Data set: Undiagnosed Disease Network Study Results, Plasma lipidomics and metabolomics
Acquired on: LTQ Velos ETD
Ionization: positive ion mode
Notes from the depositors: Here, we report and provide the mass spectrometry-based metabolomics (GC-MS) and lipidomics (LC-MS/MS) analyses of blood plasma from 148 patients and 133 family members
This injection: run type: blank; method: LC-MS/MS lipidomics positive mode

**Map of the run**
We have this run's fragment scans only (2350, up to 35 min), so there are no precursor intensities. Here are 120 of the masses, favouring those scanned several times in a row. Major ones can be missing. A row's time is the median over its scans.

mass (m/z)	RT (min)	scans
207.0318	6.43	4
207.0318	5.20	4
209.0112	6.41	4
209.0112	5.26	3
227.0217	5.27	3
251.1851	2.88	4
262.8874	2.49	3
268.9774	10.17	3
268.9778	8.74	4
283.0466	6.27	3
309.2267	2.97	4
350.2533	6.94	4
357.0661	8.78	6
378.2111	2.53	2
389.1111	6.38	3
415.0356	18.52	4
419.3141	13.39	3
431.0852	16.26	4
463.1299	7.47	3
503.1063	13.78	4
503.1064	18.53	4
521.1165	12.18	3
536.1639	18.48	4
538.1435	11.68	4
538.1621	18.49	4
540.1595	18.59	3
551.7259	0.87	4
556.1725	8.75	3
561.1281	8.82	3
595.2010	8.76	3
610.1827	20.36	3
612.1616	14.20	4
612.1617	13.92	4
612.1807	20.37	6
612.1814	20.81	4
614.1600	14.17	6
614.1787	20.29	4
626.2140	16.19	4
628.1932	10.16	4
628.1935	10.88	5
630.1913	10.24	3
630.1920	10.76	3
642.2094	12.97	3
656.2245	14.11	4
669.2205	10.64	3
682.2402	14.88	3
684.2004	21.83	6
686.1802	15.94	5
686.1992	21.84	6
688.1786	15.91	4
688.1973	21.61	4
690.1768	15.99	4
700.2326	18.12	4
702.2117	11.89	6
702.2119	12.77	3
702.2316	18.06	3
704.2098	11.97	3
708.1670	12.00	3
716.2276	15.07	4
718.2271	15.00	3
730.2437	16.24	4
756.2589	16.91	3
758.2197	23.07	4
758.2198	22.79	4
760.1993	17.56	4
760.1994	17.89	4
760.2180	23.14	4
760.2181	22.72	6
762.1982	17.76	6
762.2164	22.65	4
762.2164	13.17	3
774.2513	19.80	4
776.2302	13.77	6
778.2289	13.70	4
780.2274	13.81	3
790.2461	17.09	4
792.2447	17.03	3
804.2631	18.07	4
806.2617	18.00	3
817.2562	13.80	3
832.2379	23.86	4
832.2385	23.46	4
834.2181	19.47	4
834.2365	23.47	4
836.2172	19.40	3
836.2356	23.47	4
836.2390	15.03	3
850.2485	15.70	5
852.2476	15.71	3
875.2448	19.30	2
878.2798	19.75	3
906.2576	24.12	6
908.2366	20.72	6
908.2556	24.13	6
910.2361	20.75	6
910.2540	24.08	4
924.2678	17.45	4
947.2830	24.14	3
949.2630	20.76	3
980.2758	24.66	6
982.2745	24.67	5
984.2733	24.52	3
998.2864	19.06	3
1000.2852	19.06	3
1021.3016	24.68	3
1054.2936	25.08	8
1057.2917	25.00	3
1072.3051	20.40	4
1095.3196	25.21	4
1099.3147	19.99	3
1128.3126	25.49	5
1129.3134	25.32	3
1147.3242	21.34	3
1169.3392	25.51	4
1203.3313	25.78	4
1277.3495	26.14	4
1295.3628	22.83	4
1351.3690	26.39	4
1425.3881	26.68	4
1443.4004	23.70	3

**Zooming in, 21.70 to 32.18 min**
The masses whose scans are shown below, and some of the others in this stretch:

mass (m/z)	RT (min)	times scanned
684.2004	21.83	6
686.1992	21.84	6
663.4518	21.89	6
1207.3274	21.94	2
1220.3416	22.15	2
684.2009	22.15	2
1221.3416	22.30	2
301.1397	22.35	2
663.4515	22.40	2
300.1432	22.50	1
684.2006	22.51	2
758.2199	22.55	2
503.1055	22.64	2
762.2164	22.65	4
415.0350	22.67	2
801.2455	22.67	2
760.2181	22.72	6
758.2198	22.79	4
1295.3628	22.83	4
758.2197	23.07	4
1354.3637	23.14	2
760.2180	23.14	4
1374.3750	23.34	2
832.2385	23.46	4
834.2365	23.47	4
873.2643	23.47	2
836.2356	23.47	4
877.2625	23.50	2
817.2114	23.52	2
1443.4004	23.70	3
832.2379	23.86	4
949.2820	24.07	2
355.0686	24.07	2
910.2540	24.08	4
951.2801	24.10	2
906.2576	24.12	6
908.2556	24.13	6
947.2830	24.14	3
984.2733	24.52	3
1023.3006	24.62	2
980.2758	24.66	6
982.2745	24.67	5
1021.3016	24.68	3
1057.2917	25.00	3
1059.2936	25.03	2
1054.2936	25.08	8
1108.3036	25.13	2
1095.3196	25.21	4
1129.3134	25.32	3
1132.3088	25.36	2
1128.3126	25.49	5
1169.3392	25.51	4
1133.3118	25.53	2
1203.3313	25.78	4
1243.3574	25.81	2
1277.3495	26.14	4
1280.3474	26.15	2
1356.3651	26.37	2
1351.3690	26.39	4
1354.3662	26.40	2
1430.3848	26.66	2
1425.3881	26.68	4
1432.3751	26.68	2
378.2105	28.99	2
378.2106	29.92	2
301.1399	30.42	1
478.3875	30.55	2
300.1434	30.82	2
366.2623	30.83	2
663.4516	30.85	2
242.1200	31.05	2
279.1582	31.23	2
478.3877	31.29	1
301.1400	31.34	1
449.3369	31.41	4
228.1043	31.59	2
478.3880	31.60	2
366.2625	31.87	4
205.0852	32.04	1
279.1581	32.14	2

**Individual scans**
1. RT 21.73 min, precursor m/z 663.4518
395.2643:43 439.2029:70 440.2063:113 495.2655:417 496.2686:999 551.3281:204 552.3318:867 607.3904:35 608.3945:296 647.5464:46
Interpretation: [M+H]+ of C42H63O4P, probably Tris(2,4-di-tert-butylphenyl)phosphate, CC(C)(C)c1ccc(OP(=O)(Oc2ccc(C(C)(C)C)cc2C(C)(C)C)Oc2ccc(C(C)(C)C)cc2C(C)(C)C)c(C(C)(C)C)c1.

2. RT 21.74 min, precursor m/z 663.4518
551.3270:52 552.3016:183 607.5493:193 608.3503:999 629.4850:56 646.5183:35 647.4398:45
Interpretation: Ion formula C42H64O4P+; adduct and structure open. This scan alone may not settle the call. Much of the strong signal is not assigned to this ion.

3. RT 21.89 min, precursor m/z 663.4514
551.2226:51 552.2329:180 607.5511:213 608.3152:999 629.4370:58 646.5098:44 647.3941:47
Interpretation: Ion formula C42H64O4P+; adduct and structure open. This scan alone may not settle the call. Much of the strong signal is not assigned to this ion.

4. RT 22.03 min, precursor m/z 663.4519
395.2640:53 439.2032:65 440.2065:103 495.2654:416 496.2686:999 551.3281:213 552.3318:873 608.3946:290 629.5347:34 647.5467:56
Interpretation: [M+H]+ of C42H63O4P, probably Tris(2,4-di-tert-butylphenyl)phosphate, CC(C)(C)c1ccc(OP(=O)(Oc2ccc(C(C)(C)C)cc2C(C)(C)C)Oc2ccc(C(C)(C)C)cc2C(C)(C)C)c(C(C)(C)C)c1.

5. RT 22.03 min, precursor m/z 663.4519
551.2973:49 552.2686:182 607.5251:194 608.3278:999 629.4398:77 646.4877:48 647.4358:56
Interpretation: Ion formula C42H64O4P+; adduct and structure open. This scan alone may not settle the call. Much of the strong signal is not assigned to this ion.

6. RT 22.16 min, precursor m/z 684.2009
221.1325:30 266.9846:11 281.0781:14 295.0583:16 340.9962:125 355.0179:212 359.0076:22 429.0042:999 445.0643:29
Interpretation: Likely siloxane background ion. This scan alone may not settle the call.

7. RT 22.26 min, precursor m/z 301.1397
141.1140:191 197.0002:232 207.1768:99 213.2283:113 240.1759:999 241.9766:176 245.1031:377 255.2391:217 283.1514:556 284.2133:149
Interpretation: Ion formula C16H22NaO4+; adduct and structure open. This ion alone may not settle the call.

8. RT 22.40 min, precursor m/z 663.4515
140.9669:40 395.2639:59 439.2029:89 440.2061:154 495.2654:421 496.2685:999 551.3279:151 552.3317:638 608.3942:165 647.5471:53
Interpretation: [M+H]+ of C42H63O4P, probably Tris(2,4-di-tert-butylphenyl)phosphate, CC(C)(C)c1ccc(OP(=O)(Oc2ccc(C(C)(C)C)cc2C(C)(C)C)Oc2ccc(C(C)(C)C)cc2C(C)(C)C)c(C(C)(C)C)c1.

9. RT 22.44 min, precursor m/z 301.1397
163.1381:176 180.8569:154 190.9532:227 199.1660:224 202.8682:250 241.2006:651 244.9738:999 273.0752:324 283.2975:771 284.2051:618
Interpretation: Ion formula C16H22NaO4+; adduct and structure open. This ion alone may not settle the call.

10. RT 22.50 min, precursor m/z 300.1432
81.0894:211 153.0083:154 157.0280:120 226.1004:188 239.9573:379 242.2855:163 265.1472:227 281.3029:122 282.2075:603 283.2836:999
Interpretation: Ion formula probably C14H22NO6+. This scan alone may not settle the call. Much of the strong signal is not assigned to this ion.

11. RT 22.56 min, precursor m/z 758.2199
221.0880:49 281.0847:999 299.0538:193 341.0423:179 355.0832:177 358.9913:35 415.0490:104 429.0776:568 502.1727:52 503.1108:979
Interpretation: Likely siloxane background ion. This scan alone may not settle the call.

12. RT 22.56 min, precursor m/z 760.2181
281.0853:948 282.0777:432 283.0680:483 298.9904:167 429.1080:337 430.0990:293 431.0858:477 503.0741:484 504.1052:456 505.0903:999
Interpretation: Likely siloxane background ion. This scan alone may not settle the call.

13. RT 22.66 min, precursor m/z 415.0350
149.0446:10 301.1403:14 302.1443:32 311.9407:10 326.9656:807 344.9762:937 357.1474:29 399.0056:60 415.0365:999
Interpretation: Likely inorganic or metal-containing ion.

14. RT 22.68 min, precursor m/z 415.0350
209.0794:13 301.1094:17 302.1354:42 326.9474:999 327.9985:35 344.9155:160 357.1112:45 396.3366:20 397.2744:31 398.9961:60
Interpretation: Likely inorganic or metal-containing ion. This scan alone may not settle the call.

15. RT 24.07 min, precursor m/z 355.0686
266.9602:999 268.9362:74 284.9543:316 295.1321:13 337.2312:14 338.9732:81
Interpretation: Likely siloxane background ion. This scan alone may not settle the call.

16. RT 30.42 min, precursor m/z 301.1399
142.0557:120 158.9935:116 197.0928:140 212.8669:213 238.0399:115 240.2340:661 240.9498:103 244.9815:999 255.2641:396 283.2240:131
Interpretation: Ion formula probably C16H22NaO4+. This scan alone may not settle the call.

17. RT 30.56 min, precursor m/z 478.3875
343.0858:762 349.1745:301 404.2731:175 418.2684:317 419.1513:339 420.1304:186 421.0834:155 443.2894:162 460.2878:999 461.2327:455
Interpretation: Ion formula probably C29H52NO4+. This scan alone may not settle the call. Much of the strong signal is not assigned to this ion.

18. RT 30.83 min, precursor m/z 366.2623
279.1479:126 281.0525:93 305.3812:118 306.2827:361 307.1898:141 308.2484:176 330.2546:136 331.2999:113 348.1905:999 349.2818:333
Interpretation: Ion formula probably C21H36NO4+. This scan alone may not settle the call. Much of the strong signal is not assigned to this ion.

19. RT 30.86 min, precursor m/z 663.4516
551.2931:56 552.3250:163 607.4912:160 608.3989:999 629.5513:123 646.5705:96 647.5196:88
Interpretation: [M+H]+ of C42H63O4P, probably Tris(2,4-di-tert-butylphenyl)phosphate, CC(C)(C)c1ccc(OP(=O)(Oc2ccc(C(C)(C)C)cc2C(C)(C)C)Oc2ccc(C(C)(C)C)cc2C(C)(C)C)c(C(C)(C)C)c1. Likely class: Organic phosphoric acids and derivatives. This scan alone may not settle the call.
Candidates for C42H63O4P [M+H]+, with the chance of each: Tris(2,4-di-tert-butylphenyl)phosphate, CC(C)(C)c1ccc(OP(=O)(Oc2ccc(C(C)(C)C)cc2C(C)(C)C)Oc2ccc(C(C)(C)C)cc2C(C)(C)C)c(C(C)(C)C)c1 0.77; none of these 0.23
Fragment ions: 608.3989: C38H57O4P+•

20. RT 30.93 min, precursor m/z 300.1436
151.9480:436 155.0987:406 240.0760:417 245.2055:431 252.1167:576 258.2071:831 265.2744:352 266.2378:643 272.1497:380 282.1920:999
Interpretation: Neutral losses: CO to 272.1497.

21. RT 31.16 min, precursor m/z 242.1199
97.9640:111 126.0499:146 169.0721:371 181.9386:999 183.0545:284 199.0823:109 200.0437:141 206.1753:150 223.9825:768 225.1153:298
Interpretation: Ion formula probably C12H20NO2S+. This scan alone may not settle the call. Much of the strong signal is not assigned to this ion.

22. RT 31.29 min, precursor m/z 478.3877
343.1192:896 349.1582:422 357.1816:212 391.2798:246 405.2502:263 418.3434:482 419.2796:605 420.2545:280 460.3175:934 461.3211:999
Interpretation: Ion formula probably C29H52NO4+. This scan alone may not settle the call. Much of the strong signal is not assigned to this ion.

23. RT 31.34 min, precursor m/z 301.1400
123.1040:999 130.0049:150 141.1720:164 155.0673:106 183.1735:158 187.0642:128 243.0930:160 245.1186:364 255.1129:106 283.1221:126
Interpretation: Ion formula probably C16H22NaO4+. This scan alone may not settle the call.

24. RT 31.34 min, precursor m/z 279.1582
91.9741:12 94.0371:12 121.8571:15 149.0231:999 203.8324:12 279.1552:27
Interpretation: C16H23O4+; most likely C16H22O4 as [M+H]+. No structure assigned. Likely class: Benzene and substituted derivatives.
Candidates for C16H22O4 [M+H]+, with the chance of each: Octyl hydrogen phthalate, CCCCCCCCOC(=O)c1ccccc1C(=O)O 0.25; Diisobutyl phthalate, CC(C)COC(=O)c1ccccc1C(=O)OCC(C)C 0.07; Dibutyl phthalate, CCCCOC(=O)c1ccccc1C(=O)OCCCC 0.06; none of these 0.62
Fragment ions: 149.0231: C8H5O3+ loss of C8H18O

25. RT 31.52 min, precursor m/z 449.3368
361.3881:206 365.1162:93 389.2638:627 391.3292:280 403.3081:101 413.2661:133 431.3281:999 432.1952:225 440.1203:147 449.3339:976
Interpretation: Ion formula probably C26H45N2O4+.
Candidates for C26H44N2O4 [M+H]+, with the chance of each: CCCCCCCCCCCCCCCC(=O)Nc1ccc(OCC(=O)NCCO)cc1 0.12; none of these 0.88
Fragment ions: 391.3292: C24H43N2O2+ loss of C2H2O2; 403.3081: C25H41NO3+•; 431.3281: C26H43N2O3+ loss of H2O; 449.3339: C26H45N2O4+ (precursor)

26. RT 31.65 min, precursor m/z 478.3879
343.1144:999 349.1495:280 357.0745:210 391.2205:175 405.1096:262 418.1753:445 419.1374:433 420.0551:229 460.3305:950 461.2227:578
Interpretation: Ion formula probably C29H52NO4+. Much of the strong signal is not assigned to this ion.

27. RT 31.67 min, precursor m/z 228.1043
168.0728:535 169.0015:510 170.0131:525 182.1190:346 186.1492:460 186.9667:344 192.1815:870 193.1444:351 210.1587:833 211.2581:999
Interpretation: No confident match or formula.

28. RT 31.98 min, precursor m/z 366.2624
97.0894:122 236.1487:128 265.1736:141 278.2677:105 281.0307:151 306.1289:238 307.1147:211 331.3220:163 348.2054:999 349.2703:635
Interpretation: Ion formula probably C21H36NO4+. This scan alone may not settle the call. Much of the strong signal is not assigned to this ion.

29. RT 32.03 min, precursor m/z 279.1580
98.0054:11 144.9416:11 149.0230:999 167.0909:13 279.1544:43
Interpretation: C16H23O4+; most likely C16H22O4 as [M+H]+. No structure assigned. Likely class: Benzene and substituted derivatives.
Candidates for C16H22O4 [M+H]+, with the chance of each: Diisobutyl phthalate, CC(C)COC(=O)c1ccccc1C(=O)OCC(C)C 0.26; Dibutyl phthalate, CCCCOC(=O)c1ccccc1C(=O)OCCCC 0.07; Octyl hydrogen phthalate, CCCCCCCCOC(=O)c1ccccc1C(=O)O 0.04; 2-Methyl butyl propyl phthalate, CCCOC(=O)c1ccccc1C(=O)OCC(C)CC 0.03; none of these 0.60
Fragment ions: 149.0230: C8H5O3+ loss of C8H18O

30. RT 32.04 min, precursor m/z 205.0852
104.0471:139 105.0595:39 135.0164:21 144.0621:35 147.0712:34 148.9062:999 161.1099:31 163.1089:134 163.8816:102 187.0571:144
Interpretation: Ion formula C12H13O3+; adduct and structure open. This scan alone may not settle the call. Much of the strong signal is not assigned to this ion.

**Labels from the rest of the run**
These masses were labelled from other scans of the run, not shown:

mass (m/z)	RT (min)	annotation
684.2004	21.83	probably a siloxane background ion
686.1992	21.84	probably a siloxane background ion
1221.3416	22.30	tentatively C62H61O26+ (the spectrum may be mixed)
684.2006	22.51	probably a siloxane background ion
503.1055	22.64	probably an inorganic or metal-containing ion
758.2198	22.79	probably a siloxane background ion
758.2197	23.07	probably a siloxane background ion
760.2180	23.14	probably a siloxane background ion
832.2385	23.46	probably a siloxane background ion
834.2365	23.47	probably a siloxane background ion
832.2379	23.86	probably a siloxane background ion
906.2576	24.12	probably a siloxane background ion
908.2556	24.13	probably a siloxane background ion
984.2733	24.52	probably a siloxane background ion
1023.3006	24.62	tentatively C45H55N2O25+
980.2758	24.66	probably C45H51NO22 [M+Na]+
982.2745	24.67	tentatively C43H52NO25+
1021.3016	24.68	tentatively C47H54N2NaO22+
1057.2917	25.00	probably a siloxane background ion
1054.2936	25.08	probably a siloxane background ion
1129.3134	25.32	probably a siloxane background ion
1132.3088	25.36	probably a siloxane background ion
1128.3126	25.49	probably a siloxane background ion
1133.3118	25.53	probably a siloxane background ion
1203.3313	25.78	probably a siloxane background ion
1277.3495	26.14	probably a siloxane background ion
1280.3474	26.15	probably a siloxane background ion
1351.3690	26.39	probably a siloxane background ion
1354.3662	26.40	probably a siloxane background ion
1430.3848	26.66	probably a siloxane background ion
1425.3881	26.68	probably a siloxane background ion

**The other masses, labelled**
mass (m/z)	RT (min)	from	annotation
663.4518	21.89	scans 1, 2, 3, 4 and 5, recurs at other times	likely Tris(2,4-di-tert-butylphenyl)phosphate, C42H63O4P [M+H]+, usually a lab contaminant (perhaps background, or a peak's tail)
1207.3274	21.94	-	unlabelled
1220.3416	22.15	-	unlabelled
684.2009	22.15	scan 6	probably a siloxane background ion
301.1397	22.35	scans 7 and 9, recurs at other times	probably C16H22NaO4+ (perhaps background, or a peak's tail)
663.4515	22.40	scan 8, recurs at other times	likely Tris(2,4-di-tert-butylphenyl)phosphate, C42H63O4P [M+H]+, usually a lab contaminant (perhaps background, or a peak's tail)
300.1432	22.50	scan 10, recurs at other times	tentatively C14H22NO6+ (the spectrum may be mixed) (perhaps background, or a peak's tail)
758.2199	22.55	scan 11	probably a siloxane background ion
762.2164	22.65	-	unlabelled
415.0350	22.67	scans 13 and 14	probably an inorganic or metal-containing ion
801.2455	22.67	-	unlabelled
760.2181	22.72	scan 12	probably a siloxane background ion
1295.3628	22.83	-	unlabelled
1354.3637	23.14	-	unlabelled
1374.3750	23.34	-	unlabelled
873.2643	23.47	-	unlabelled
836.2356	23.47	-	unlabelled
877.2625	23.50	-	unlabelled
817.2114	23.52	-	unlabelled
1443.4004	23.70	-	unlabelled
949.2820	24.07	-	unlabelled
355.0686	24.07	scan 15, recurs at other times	probably a siloxane background ion (perhaps background, or a peak's tail)
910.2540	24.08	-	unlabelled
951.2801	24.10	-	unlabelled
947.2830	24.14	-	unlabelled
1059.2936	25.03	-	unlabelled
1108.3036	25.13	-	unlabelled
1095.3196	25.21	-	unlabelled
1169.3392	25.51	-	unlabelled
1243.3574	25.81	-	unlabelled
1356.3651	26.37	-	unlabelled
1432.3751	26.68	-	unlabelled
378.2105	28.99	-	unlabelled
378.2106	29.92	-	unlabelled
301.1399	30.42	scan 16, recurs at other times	tentatively C16H22NaO4+ (perhaps background, or a peak's tail)
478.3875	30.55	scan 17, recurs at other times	tentatively C29H52NO4+ (the spectrum may be mixed) (perhaps background, or a peak's tail)
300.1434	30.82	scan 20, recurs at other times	unlabelled (perhaps background, or a peak's tail)
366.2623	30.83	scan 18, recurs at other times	tentatively C21H36NO4+ (the spectrum may be mixed) (perhaps background, or a peak's tail)
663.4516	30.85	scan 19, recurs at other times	likely Tris(2,4-di-tert-butylphenyl)phosphate, C42H63O4P [M+H]+, usually a lab contaminant (perhaps background, or a peak's tail)
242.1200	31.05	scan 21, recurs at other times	tentatively C12H20NO2S+ (the spectrum may be mixed) (perhaps background, or a peak's tail)
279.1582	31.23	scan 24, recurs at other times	probably C16H22O4 [M+H]+ (perhaps background, or a peak's tail)
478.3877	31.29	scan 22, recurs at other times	tentatively C29H52NO4+ (the spectrum may be mixed) (perhaps background, or a peak's tail)
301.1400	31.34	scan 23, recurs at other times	tentatively C16H22NaO4+ (perhaps background, or a peak's tail)
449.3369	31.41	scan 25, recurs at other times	tentatively C26H45N2O4+ (perhaps background, or a peak's tail)
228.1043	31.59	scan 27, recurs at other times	unlabelled (perhaps background, or a peak's tail)
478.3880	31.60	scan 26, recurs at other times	tentatively C29H52NO4+ (the spectrum may be mixed) (perhaps background, or a peak's tail)
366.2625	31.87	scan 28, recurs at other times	tentatively C21H36NO4+ (the spectrum may be mixed) (perhaps background, or a peak's tail)
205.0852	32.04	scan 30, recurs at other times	probably C12H13O3+ (the spectrum may be mixed) (perhaps background, or a peak's tail)
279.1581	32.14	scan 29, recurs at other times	probably C16H22O4 [M+H]+ (perhaps background, or a peak's tail)